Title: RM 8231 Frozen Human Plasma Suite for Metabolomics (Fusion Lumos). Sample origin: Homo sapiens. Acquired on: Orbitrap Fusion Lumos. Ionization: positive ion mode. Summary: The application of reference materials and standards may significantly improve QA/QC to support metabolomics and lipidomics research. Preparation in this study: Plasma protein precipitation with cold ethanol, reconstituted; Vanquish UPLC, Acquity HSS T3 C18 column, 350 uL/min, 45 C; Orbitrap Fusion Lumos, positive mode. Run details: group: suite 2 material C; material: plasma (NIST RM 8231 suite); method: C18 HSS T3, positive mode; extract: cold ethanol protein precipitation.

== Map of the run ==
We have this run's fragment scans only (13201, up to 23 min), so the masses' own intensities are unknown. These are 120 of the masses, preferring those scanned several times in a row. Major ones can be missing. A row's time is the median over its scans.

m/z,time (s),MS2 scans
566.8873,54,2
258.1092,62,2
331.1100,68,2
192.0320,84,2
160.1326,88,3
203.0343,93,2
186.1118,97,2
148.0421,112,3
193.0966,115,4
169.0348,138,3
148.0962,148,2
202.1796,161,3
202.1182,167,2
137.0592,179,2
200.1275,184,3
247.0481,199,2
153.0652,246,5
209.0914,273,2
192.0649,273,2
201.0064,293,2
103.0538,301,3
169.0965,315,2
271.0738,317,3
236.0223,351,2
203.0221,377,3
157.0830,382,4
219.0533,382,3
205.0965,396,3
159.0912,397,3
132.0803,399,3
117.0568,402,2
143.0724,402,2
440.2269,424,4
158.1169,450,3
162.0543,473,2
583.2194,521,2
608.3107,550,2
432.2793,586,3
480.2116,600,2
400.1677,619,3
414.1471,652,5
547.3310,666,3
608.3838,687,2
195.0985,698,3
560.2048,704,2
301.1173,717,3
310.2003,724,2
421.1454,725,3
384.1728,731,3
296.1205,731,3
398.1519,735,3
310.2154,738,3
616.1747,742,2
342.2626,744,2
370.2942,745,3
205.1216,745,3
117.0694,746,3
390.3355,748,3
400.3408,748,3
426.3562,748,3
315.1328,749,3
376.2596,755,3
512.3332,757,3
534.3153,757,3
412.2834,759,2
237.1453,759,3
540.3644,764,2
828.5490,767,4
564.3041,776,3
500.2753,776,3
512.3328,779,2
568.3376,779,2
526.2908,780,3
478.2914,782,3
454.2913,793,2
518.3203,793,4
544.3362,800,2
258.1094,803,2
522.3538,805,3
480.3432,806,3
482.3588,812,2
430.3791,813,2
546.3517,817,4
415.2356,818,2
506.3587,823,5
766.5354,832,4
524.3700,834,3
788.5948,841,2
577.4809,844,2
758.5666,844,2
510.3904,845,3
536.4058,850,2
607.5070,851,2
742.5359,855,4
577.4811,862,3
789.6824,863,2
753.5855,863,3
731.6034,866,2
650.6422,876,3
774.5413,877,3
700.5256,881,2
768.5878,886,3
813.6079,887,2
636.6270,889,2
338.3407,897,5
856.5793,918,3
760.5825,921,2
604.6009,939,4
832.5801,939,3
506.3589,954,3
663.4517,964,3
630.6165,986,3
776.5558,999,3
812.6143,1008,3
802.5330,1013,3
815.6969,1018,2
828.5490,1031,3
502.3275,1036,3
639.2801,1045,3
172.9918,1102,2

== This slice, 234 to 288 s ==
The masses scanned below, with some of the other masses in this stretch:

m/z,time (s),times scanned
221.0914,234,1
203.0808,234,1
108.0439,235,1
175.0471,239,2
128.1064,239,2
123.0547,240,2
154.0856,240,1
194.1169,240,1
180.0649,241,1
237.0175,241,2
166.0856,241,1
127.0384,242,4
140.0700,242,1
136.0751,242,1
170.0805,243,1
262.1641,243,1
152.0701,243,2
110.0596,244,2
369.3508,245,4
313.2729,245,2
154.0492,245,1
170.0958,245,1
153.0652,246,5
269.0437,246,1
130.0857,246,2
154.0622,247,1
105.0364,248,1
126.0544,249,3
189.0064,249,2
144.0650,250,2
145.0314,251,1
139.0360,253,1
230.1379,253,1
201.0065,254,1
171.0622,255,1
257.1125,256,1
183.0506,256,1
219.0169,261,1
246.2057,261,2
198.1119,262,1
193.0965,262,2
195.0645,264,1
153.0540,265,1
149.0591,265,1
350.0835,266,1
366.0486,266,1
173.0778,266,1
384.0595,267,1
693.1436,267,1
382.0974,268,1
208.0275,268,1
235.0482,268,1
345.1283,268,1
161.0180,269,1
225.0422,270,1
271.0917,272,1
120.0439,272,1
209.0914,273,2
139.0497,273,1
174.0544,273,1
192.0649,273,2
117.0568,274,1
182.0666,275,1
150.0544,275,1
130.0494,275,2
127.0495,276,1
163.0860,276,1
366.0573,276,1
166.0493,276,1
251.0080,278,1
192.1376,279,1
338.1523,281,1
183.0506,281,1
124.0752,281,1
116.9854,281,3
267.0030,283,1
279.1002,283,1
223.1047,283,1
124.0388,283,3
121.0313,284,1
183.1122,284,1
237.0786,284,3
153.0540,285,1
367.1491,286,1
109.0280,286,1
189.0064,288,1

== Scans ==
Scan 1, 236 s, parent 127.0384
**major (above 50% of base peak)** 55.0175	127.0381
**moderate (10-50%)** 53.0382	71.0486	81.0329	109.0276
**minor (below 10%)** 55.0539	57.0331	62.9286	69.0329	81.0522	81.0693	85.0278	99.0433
The ion is C6H7O3+.
Annotated peaks: 127.0381 = C6H7O3+ precursor; 109.0276 = C6H5O2+ loss of H2O; 99.0433 = C5H7O2+ loss of CO; 85.0278 = C4H5O2+ loss of C2H2O; 81.0329 = C5H5O+ loss of CH2O2; 71.0486 = C4H7O+ loss of C2O2; 69.0329 = C4H5O+ loss of C2H2O2; 57.0331 = C3H5O+ loss of C3H2O2; 55.0539 = C4H7+ loss of C2O3; 55.0175 = C3H3O+ loss of C3H4O2; 53.0382 = C4H5+ loss of C2H2O3

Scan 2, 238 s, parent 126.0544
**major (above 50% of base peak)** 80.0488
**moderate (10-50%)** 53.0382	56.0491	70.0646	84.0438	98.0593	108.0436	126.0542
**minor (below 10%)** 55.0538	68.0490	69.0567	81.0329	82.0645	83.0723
Likely formula C6H7NO2 ([M+H]+, ion C6H8NO2+).
Annotated peaks: 126.0542 = C6H8NO2+ precursor; 108.0436 = C6H6NO+ loss of H2O; 98.0593 = C5H8NO+ loss of CO; 84.0438 = C4H6NO+ loss of C2H2O; 82.0645 = C5H8N+ loss of CO2; 81.0329 = C5H5O+ loss of CH3NO; 80.0488 = C5H6N+ loss of CH2O2; 70.0646 = C4H8N+ loss of C2O2; 68.0490 = C4H6N+ loss of C2H2O2; 56.0491 = C3H6N+ loss of C3H2O2; 55.0538 = C4H7+ loss of C2HNO2; 53.0382 = C4H5+ loss of C2H3NO2
Chance of each structure for C6H7NO2 [M+H]+: 12% 4-Aminocatechol, Nc1ccc(O)c(O)c1; 4% 4-iminocyclohexa-1,5-diene-1,3-diol, N=C1C=CC(O)=CC1O; 3% 3-aminobenzene-1,2-diol, Nc1cccc(O)c1O; 81% other

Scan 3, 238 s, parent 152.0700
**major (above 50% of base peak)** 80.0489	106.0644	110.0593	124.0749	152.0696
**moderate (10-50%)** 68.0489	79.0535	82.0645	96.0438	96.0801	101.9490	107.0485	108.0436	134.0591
The ion is C8H10NO2+.
Annotated peaks: 152.0696 = C8H10NO2+ precursor; 134.0591 = C8H8NO+ loss of H2O; 124.0749 = C7H10NO+ loss of CO; 110.0593 = C6H8NO+ loss of C2H2O; 108.0436 = C6H6NO+ loss of C2H4O; 107.0485 = C7H7O+ loss of CH3NO; 106.0644 = C7H8N+ loss of CH2O2; 96.0801 = C6H10N+ loss of C2O2; 96.0438 = C5H6NO+ loss of C3H4O; 82.0645 = C5H8N+ loss of C3H2O2; 80.0489 = C5H6N+ loss of C3H4O2; 79.0535 = C6H7+ loss of C2H3NO2; 68.0489 = C4H6N+ loss of C4H4O2

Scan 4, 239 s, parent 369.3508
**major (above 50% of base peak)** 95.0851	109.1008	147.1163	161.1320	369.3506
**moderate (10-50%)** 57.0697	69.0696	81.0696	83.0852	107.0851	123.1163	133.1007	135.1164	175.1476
The ion is C27H45+. Likely class: Steroids and steroid derivatives.
Annotated peaks: 369.3506 = C27H45+ precursor; 175.1476 = C13H19+; 161.1320 = C12H17+; 147.1163 = C11H15+; 135.1164 = C10H15+; 133.1007 = C10H13+; 123.1163 = C9H15+; 109.1008 = C8H13+; 107.0851 = C8H11+; 95.0851 = C7H11+; 83.0852 = C6H11+; 81.0696 = C6H9+; 69.0696 = C5H9+; 57.0697 = C4H9+
Chance of each structure: 18% Cholestan-3-One, CC(C)CCCC(C)C1CCC2C3CCC4CC(=O)CCC4(C)C3CCC12C as [M+H-H2O]+; 7% 5-beta-cholestan-3-beta,6-beta-diol, CC(C)CCCC(C)C1CCC2C3CC(O)C4CC(O)CCC4(C)C3CCC12C as [M+H-2H2O]+; 6% 5beta-cholestane-3alpha,7alpha-diol, CC(C)CCCC(C)C1CCC2C3C(O)CC4CC(O)CCC4(C)C3CCC12C as [M+H-2H2O]+; 6% 5alpha-Hydroxycholesterol, CC(C)CCCC(C)C1CCC2C3CCC4(O)CC(O)CCC4(C)C3CCC12C as [M+H-2H2O]+; 5% CC(C)CCCC(C)C1CCC2C3CCC4CC(O)CC(O)C4(C)C3CCC12C as [M+H-2H2O]+; 58% other

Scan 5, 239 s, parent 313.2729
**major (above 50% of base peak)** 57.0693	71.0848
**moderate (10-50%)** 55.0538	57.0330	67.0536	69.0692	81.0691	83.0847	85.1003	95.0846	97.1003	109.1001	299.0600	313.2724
Lipid MG 16:0 (C19H38O4, [M+H-H2O]+); chains and positions are not fixed.
Annotated peaks: 313.2724 = C19H37O3+ precursor; 109.1001 = C8H13+; 97.1003 = C7H13+; 95.0846 = C7H11+; 85.1003 = C6H13+; 83.0847 = C6H11+; 81.0691 = C6H9+; 71.0848 = C5H11+; 69.0692 = C5H9+; 67.0536 = C5H7+; 57.0693 = C4H9+; 57.0330 = C3H5O+; 55.0538 = C4H7+

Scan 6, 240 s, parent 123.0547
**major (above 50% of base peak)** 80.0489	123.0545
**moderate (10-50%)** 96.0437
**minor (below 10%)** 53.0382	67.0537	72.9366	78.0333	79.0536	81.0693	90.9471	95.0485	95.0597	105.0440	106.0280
[M+H]+ of Nicotinamide (C6H6N2O); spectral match. NC(=O)c1cccnc1 Ambiguous: Isonicotinamide (NC(=O)c1ccncc1) fits too. Belongs to Pyridines and derivatives.
Annotated peaks: 123.0545 = C6H7N2O+ precursor; 106.0280 = C6H4NO+ loss of NH3; 105.0440 = C6H5N2+ loss of H2O; 96.0437 = C5H6NO+ loss of HCN; 80.0489 = C5H6N+ loss of HNCO; 78.0333 = C5H4N+ loss of CH3NO; 53.0382 = C4H5+ loss of C2H2N2O

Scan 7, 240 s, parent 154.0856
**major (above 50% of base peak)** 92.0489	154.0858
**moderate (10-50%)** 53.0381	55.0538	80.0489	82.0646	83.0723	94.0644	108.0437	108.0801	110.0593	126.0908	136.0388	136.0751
Best ion formula, uncertain: C8H12NO2+.
Annotated peaks: 154.0858 = C8H12NO2+ precursor; 136.0751 = C8H10NO+ loss of H2O; 126.0908 = C7H12NO+ loss of CO; 110.0593 = C6H8NO+ loss of C2H4O; 108.0801 = C7H10N+ loss of CH2O2; 108.0437 = C6H6NO+ loss of C2H6O; 94.0644 = C6H8N+ loss of C2H4O2; 92.0489 = C6H6N+ loss of C2H6O2; 82.0646 = C5H8N+ loss of C3H4O2; 80.0489 = C5H6N+ loss of C3H6O2; 55.0538 = C4H7+ loss of C4H5NO2; 53.0381 = C4H5+

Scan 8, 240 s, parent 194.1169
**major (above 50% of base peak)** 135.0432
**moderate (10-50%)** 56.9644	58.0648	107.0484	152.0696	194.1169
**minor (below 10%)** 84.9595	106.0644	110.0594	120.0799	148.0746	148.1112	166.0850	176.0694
The ion is C11H16NO2+.
Annotated peaks: 194.1169 = C11H16NO2+ precursor; 166.0850 = C9H12NO2+ loss of C2H4; 152.0696 = C8H10NO2+ loss of C3H6; 148.1112 = C10H14N+ loss of CH2O2; 148.0746 = C9H10NO+ loss of C2H6O; 135.0432 = C8H7O2+ loss of C3H9N; 120.0799 = C8H10N+ loss of C3H6O2; 110.0594 = C6H8NO+ loss of C5H8O; 107.0484 = C7H7O+ loss of C4H9NO; 106.0644 = C7H8N+ loss of C4H8O2; 58.0648 = C3H8N+

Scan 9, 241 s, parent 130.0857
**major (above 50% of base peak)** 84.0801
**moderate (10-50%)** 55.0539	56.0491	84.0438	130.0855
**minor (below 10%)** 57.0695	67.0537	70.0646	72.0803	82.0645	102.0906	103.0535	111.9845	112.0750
The ion is C6H12NO2+.
Annotated peaks: 130.0855 = C6H12NO2+ precursor; 84.0801 = C5H10N+ loss of CH2O2; 84.0438 = C4H6NO+ loss of C2H6O; 72.0803 = C4H10N+ loss of C2H2O2; 70.0646 = C4H8N+ loss of C2H4O2; 56.0491 = C3H6N+ loss of C3H6O2; 55.0539 = C4H7+ loss of C2H5NO2

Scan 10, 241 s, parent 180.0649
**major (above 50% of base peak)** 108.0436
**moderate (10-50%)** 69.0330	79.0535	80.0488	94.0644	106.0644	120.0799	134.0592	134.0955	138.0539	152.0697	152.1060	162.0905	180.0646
The ion is C9H10NO3+.
Annotated peaks: 180.0646 = C9H10NO3+ precursor; 152.0697 = C8H10NO2+ loss of CO; 138.0539 = C7H8NO2+ loss of C2H2O; 134.0592 = C8H8NO+ loss of CH2O2; 108.0436 = C6H6NO+ loss of C3H4O2; 106.0644 = C7H8N+ loss of C2H2O3; 94.0644 = C6H8N+ loss of C3H2O3; 80.0488 = C5H6N+; 79.0535 = C6H7+; 69.0330 = C4H5O+
Chance of each structure: 4% alapyridaine, CC(C(=O)[O-])[n+]1cc(O)ccc1CO as [M+H-H2O]+; 4% 2-[2-formyl-5-(hydroxymethyl)pyrrol-1-yl]propanoic acid, CC(C(=O)O)n1c(C=O)ccc1CO as [M+H-H2O]+ (in silico); 3% CC1C(=O)OCc2ccc(C=O)n21 as [M+H]+; 89% other

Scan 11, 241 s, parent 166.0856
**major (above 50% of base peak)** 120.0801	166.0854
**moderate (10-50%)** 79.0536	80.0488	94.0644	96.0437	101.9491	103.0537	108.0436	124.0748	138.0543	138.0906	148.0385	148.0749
The ion is C9H12NO2+.
Annotated peaks: 166.0854 = C9H12NO2+ precursor; 148.0749 = C9H10NO+ loss of H2O; 138.0906 = C8H12NO+ loss of CO; 138.0543 = C7H8NO2+ loss of C2H4; 124.0748 = C7H10NO+ loss of C2H2O; 120.0801 = C8H10N+ loss of CH2O2; 108.0436 = C6H6NO+ loss of C3H6O; 103.0537 = C8H7+ loss of CH5NO2; 96.0437 = C5H6NO+ loss of C4H6O; 94.0644 = C6H8N+ loss of C3H4O2; 80.0488 = C5H6N+ loss of C4H6O2; 79.0536 = C6H7+ loss of C3H5NO2

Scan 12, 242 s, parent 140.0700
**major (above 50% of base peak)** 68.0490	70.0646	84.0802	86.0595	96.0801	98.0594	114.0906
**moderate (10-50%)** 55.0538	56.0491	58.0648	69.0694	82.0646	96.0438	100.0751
The ion is C7H10NO2+.
Annotated peaks: 98.0594 = C5H8NO+ loss of C2H2O; 96.0801 = C6H10N+ loss of CO2; 96.0438 = C5H6NO+ loss of C2H4O; 86.0595 = C4H8NO+ loss of C3H2O; 84.0802 = C5H10N+ loss of C2O2; 82.0646 = C5H8N+ loss of C2H2O2; 70.0646 = C4H8N+ loss of C3H2O2; 69.0694 = C5H9+ loss of C2HNO2; 68.0490 = C4H6N+ loss of C3H4O2; 58.0648 = C3H8N+ loss of C4H2O2; 56.0491 = C3H6N+ loss of C4H4O2; 55.0538 = C4H7+ loss of C3H3NO2

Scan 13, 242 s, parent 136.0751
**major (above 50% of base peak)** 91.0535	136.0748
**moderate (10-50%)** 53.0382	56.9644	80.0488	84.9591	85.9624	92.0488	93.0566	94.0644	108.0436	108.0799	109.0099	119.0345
The ion is C8H10NO+.
Annotated peaks: 136.0748 = C8H10NO+ precursor; 108.0799 = C7H10N+ loss of CO; 108.0436 = C6H6NO+ loss of C2H4; 94.0644 = C6H8N+ loss of C2H2O; 92.0488 = C6H6N+ loss of C2H4O; 91.0535 = C7H7+ loss of CH3NO; 80.0488 = C5H6N+ loss of C3H4O; 53.0382 = C4H5+ loss of C4H5NO

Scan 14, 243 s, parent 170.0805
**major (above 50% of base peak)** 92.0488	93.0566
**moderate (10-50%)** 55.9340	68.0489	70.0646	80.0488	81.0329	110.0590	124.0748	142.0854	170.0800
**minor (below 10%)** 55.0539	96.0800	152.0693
Likely formula C8H11NO3 ([M+H]+, ion C8H12NO3+).
Annotated peaks: 170.0800 = C8H12NO3+ precursor; 152.0693 = C8H10NO2+ loss of H2O; 142.0854 = C7H12NO2+ loss of CO; 124.0748 = C7H10NO+ loss of CH2O2; 110.0590 = C6H8NO+ loss of C2H4O2; 96.0800 = C6H10N+ loss of C2H2O3; 93.0566 = C6H7N+•; 92.0488 = C6H6N+ loss of C2H6O3; 81.0329 = C5H5O+ loss of C3H7NO2; 80.0488 = C5H6N+ loss of C3H6O3; 70.0646 = C4H8N+; 68.0489 = C4H6N+; 55.0539 = C4H7+
Chance of each structure for C8H11NO3 [M+H]+: 12% pyridoxine, Cc1ncc(CO)c(CO)c1O; 6% 2-hydroxy-1-[1-(2-hydroxyethyl)pyrrol-2-yl]ethanone, O=C(CO)c1cccn1CCO; 4% 7-(hydroxymethyl)-2,3-dihydro-1H-pyrrolizine-1,2-diol, OCc1ccn2c1C(O)C(O)C2; 78% other

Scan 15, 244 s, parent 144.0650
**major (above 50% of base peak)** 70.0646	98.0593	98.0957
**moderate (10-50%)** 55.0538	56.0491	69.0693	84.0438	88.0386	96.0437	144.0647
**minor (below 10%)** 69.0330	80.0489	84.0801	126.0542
The ion is C6H10NO3+.
Annotated peaks: 144.0647 = C6H10NO3+ precursor; 126.0542 = C6H8NO2+ loss of H2O; 98.0593 = C5H8NO+ loss of CH2O2; 96.0437 = C5H6NO+ loss of CH4O2; 88.0386 = C3H6NO2+ loss of C3H4O; 84.0438 = C4H6NO+ loss of C2H4O2; 80.0489 = C5H6N+ loss of CH2O2 + H2O; 70.0646 = C4H8N+ loss of C2H2O3; 69.0693 = C5H9+ loss of CHNO3; 69.0330 = C4H5O+ loss of C2H5NO2; 56.0491 = C3H6N+ loss of C3H4O3; 55.0538 = C4H7+ loss of C2H3NO3

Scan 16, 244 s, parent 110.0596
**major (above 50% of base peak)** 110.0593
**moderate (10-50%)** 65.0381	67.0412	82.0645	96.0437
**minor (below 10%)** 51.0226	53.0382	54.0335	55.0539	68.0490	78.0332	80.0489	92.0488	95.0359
The ion is C6H8NO+. Possibly formed in the source.
Annotated peaks: 110.0593 = C6H8NO+ precursor; 96.0437 = C5H6NO+ loss of CH2; 95.0359 = C5H5NO+•; 92.0488 = C6H6N+ loss of H2O; 82.0645 = C5H8N+ loss of CO; 80.0489 = C5H6N+ loss of CH2O; 78.0332 = C5H4N+ loss of CH4O; 68.0490 = C4H6N+ loss of C2H2O; 65.0381 = C5H5+ loss of CH3NO; 55.0539 = C4H7+ loss of C2HNO; 54.0335 = C3H4N+ loss of C3H4O; 53.0382 = C4H5+ loss of C2H3NO; 51.0226 = C4H3+ loss of C2H5NO

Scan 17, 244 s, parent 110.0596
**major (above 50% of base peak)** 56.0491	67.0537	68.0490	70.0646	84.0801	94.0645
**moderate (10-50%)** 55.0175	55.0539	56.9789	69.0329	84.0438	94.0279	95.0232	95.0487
The ion is C6H8NO+. Possibly formed in the source.
Annotated peaks: 94.0279 = C5H4NO+ loss of CH4; 84.0438 = C4H6NO+ loss of C2H2; 69.0329 = C4H5O+ loss of C2H3N; 68.0490 = C4H6N+ loss of C2H2O; 67.0537 = C5H7+ loss of HNCO; 56.0491 = C3H6N+ loss of C3H2O; 55.0539 = C4H7+ loss of C2HNO; 55.0175 = C3H3O+ loss of C3H5N

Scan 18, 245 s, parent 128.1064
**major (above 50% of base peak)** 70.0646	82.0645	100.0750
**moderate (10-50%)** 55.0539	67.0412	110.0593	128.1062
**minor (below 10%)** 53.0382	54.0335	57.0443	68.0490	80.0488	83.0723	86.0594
The ion is C7H14NO+.
Annotated peaks: 128.1062 = C7H14NO+ precursor; 100.0750 = C5H10NO+ loss of C2H4; 86.0594 = C4H8NO+ loss of C3H6; 82.0645 = C5H8N+ loss of C2H6O; 80.0488 = C5H6N+; 70.0646 = C4H8N+ loss of C3H6O; 68.0490 = C4H6N+ loss of C3H8O; 55.0539 = C4H7+ loss of C3H7NO; 54.0335 = C3H4N+ loss of C4H10O; 53.0382 = C4H5+ loss of C3H9NO

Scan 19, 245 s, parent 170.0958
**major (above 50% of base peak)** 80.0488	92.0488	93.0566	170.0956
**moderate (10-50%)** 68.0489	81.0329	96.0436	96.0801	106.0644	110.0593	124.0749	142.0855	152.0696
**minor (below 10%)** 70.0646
The ion is C12H12N+.
Annotated peaks: 170.0956 = C12H12N+ precursor; 106.0644 = C7H8N+ loss of C5H4; 93.0566 = C6H7N+•; 92.0488 = C6H6N+ loss of C6H6; 80.0488 = C5H6N+ loss of C7H6; 70.0646 = C4H8N+; 68.0489 = C4H6N+

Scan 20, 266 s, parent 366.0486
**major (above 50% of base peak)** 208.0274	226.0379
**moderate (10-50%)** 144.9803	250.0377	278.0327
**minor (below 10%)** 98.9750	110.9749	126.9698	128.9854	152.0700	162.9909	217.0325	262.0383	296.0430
Fragments with one fitting formula: 152.0700 C8H10NO2+. Ranked ion formulas (unconfirmed): C12H18NO8P2+, score 0.14.

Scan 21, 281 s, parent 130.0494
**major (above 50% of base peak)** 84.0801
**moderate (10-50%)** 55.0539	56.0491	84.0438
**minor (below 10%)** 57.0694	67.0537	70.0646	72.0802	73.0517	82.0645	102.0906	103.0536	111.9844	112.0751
Likely formula C5H7NO3 ([M+H]+, ion C5H8NO3+). Much of the strong signal is not assigned to this ion.

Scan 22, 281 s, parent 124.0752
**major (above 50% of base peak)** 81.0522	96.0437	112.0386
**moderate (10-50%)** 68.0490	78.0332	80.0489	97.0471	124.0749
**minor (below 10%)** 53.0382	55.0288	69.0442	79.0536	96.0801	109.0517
Likely formula C7H9NO ([M+H]+, ion C7H10NO+).

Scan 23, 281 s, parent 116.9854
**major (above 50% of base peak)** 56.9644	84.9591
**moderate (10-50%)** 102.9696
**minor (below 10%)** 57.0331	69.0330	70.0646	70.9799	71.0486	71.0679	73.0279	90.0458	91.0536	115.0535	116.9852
Likely inorganic or metal-containing ion.

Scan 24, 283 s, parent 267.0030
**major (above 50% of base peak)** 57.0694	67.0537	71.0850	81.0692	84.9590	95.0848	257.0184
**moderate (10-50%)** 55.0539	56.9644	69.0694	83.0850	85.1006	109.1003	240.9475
Fragments with one fitting formula: 57.0694 C4H9+, 55.0539 C4H7+.

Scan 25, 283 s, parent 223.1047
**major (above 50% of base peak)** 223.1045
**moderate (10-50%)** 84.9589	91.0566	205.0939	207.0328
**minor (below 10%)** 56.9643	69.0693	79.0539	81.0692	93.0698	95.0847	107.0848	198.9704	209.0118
Mass differences fit H2O to 205.0939. Fragments with one fitting formula: 95.0847 C7H11+, 93.0698 C7H9+, 81.0692 C6H9+, 79.0539 C6H7+, 69.0693 C5H9+.

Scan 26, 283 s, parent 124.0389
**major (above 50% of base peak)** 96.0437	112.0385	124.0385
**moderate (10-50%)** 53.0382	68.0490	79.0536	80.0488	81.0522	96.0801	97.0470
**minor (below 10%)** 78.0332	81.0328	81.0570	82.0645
Likely formula C6H5NO2 ([M+H]+, ion C6H6NO2+).
Annotated peaks: 124.0385 = C6H6NO2+ precursor; 96.0437 = C5H6NO+ loss of CO; 81.0328 = C5H5O+ loss of HNCO; 80.0488 = C5H6N+ loss of CO2; 78.0332 = C5H4N+ loss of CH2O2; 68.0490 = C4H6N+ loss of C2O2; 53.0382 = C4H5+ loss of C2HNO2

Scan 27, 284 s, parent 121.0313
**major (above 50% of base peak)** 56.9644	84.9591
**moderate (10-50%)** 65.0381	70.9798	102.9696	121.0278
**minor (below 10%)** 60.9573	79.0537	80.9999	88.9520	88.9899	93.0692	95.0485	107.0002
No confident match or formula.

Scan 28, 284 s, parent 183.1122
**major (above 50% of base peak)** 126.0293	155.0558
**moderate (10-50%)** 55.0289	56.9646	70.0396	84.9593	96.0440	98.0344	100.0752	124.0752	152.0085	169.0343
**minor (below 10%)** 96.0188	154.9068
Best ion formula, uncertain: C9H15N2O2+. This ion alone may not settle the call. Much of the strong signal is not assigned to this ion.

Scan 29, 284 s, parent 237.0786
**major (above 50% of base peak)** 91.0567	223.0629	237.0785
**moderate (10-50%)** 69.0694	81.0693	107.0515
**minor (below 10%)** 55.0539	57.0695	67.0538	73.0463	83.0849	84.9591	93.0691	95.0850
Likely siloxane background ion.

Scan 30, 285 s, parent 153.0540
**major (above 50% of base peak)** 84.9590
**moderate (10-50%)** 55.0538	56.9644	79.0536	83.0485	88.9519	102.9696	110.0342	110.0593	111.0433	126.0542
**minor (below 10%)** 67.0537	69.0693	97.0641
Best ion formula, uncertain: C8H9O3+. Much of the strong signal is not assigned to this ion.

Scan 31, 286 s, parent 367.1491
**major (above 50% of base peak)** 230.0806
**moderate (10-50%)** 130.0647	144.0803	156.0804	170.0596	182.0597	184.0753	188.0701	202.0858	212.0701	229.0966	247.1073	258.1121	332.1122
Fragments with one fitting formula: 144.0803 C10H10N+, 130.0647 C9H8N+.

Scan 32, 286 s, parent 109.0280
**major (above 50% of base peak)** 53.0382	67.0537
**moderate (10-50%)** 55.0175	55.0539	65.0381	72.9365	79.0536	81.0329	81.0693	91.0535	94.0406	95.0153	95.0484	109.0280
Best ion formula, uncertain: C6H5O2+. Much of the strong signal is not assigned to this ion.

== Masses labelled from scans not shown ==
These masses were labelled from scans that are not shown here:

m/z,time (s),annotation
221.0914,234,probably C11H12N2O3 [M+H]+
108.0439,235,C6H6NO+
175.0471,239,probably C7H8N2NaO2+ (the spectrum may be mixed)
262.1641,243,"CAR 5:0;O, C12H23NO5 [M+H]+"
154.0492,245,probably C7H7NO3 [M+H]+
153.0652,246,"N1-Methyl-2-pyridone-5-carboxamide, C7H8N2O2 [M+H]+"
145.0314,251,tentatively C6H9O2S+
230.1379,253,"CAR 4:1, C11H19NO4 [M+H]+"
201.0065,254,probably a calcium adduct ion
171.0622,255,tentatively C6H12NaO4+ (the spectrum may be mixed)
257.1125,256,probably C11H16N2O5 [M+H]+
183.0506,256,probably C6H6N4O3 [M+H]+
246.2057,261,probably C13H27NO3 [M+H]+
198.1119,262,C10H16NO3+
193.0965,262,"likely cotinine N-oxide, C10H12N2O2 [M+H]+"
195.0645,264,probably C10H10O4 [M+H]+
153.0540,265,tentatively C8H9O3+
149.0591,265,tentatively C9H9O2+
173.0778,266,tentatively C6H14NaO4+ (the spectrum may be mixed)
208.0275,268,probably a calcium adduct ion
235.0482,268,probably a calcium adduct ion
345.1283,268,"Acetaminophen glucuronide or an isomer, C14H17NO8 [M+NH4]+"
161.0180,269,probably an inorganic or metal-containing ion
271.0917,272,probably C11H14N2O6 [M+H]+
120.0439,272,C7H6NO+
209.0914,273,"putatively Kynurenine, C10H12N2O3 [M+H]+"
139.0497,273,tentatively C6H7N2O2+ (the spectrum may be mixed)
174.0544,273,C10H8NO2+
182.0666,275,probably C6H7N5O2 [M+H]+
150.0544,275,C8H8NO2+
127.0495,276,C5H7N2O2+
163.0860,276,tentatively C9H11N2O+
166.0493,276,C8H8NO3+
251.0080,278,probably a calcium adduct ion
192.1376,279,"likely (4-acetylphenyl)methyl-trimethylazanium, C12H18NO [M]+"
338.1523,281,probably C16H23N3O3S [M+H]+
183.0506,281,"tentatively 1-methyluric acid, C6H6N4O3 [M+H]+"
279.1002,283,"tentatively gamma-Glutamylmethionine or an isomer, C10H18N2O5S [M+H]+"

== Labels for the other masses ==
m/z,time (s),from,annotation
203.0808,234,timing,probably [M+H-H2O]+ of the molecule that gives 221.0914 (C11H12N2O3)
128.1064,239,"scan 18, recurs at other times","C7H14NO+ (perhaps background, or a peak's tail)"
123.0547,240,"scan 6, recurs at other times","putatively Nicotinamide or an isomer, C6H6N2O [M+H]+ (perhaps background, or a peak's tail)"
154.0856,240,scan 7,tentatively C8H12NO2+
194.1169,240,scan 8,C11H16NO2+
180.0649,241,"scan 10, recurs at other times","C9H10NO3+ (perhaps background, or a peak's tail)"
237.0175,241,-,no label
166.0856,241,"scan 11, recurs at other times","C9H12NO2+ (perhaps background, or a peak's tail)"
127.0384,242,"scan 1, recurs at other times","C6H7O3+ (perhaps background, or a peak's tail)"
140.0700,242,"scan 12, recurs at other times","C7H10NO2+ (perhaps background, or a peak's tail)"
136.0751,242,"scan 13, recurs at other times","C8H10NO+ (perhaps background, or a peak's tail)"
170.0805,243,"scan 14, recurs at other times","probably C8H11NO3 [M+H]+ (perhaps background, or a peak's tail)"
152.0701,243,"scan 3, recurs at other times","C8H10NO2+ (perhaps background, or a peak's tail)"
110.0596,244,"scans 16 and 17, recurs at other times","C6H8NO+ (perhaps background, or a peak's tail)"
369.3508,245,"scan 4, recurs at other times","C27H45+ (perhaps background, or a peak's tail)"
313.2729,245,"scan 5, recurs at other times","MG 16:0, C19H38O4 [M+H-H2O]+ (perhaps background, or a peak's tail)"
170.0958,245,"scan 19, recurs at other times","C12H12N+ (perhaps background, or a peak's tail)"
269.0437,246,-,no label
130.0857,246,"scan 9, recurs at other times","C6H12NO2+ (perhaps background, or a peak's tail)"
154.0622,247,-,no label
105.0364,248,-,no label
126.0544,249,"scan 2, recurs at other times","probably C6H7NO2 [M+H]+ (perhaps background, or a peak's tail)"
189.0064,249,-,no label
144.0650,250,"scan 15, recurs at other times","C6H10NO3+ (perhaps background, or a peak's tail)"
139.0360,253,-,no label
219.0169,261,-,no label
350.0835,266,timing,probably [M+Na]+ of the molecule that gives 345.1283 (Acetaminophen glucuronide or an isomer)
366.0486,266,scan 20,no label
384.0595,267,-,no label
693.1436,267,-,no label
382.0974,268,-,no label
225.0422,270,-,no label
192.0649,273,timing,probably [M+H-NH3]+ of the molecule that gives 209.0914 (putatively Kynurenine)
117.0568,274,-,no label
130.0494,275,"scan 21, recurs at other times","probably C5H7NO3 [M+H]+ (the spectrum may be mixed) (perhaps background, or a peak's tail)"
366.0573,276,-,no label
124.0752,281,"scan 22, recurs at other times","probably C7H9NO [M+H]+ (perhaps background, or a peak's tail)"
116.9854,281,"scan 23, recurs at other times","probably an inorganic or metal-containing ion (perhaps background, or a peak's tail)"
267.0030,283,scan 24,no label
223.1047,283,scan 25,no label
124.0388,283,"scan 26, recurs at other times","probably C6H5NO2 [M+H]+ (perhaps background, or a peak's tail)"
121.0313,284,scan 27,no label
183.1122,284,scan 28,tentatively C9H15N2O2+ (the spectrum may be mixed)
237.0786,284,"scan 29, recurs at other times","probably a siloxane background ion (perhaps background, or a peak's tail)"
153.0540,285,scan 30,tentatively C8H9O3+ (the spectrum may be mixed)
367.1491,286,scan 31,no label
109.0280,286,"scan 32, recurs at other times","tentatively C6H5O2+ (the spectrum may be mixed) (perhaps background, or a peak's tail)"
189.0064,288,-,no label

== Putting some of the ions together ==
- At 234 s, 2 masses probably come from one molecule, C11H12N2O3: 221.0914 [M+H]+ and 203.0808 [M+H-H2O]+.
- At 268 s, 2 masses probably come from one molecule, Acetaminophen glucuronide or an isomer (C14H17NO8): 345.1283 [M+NH4]+ and 350.0835 [M+Na]+.
- At 273 s, 2 masses probably come from one molecule, putatively Kynurenine (C10H12N2O3): 209.0914 [M+H]+ and 192.0649 [M+H-NH3]+.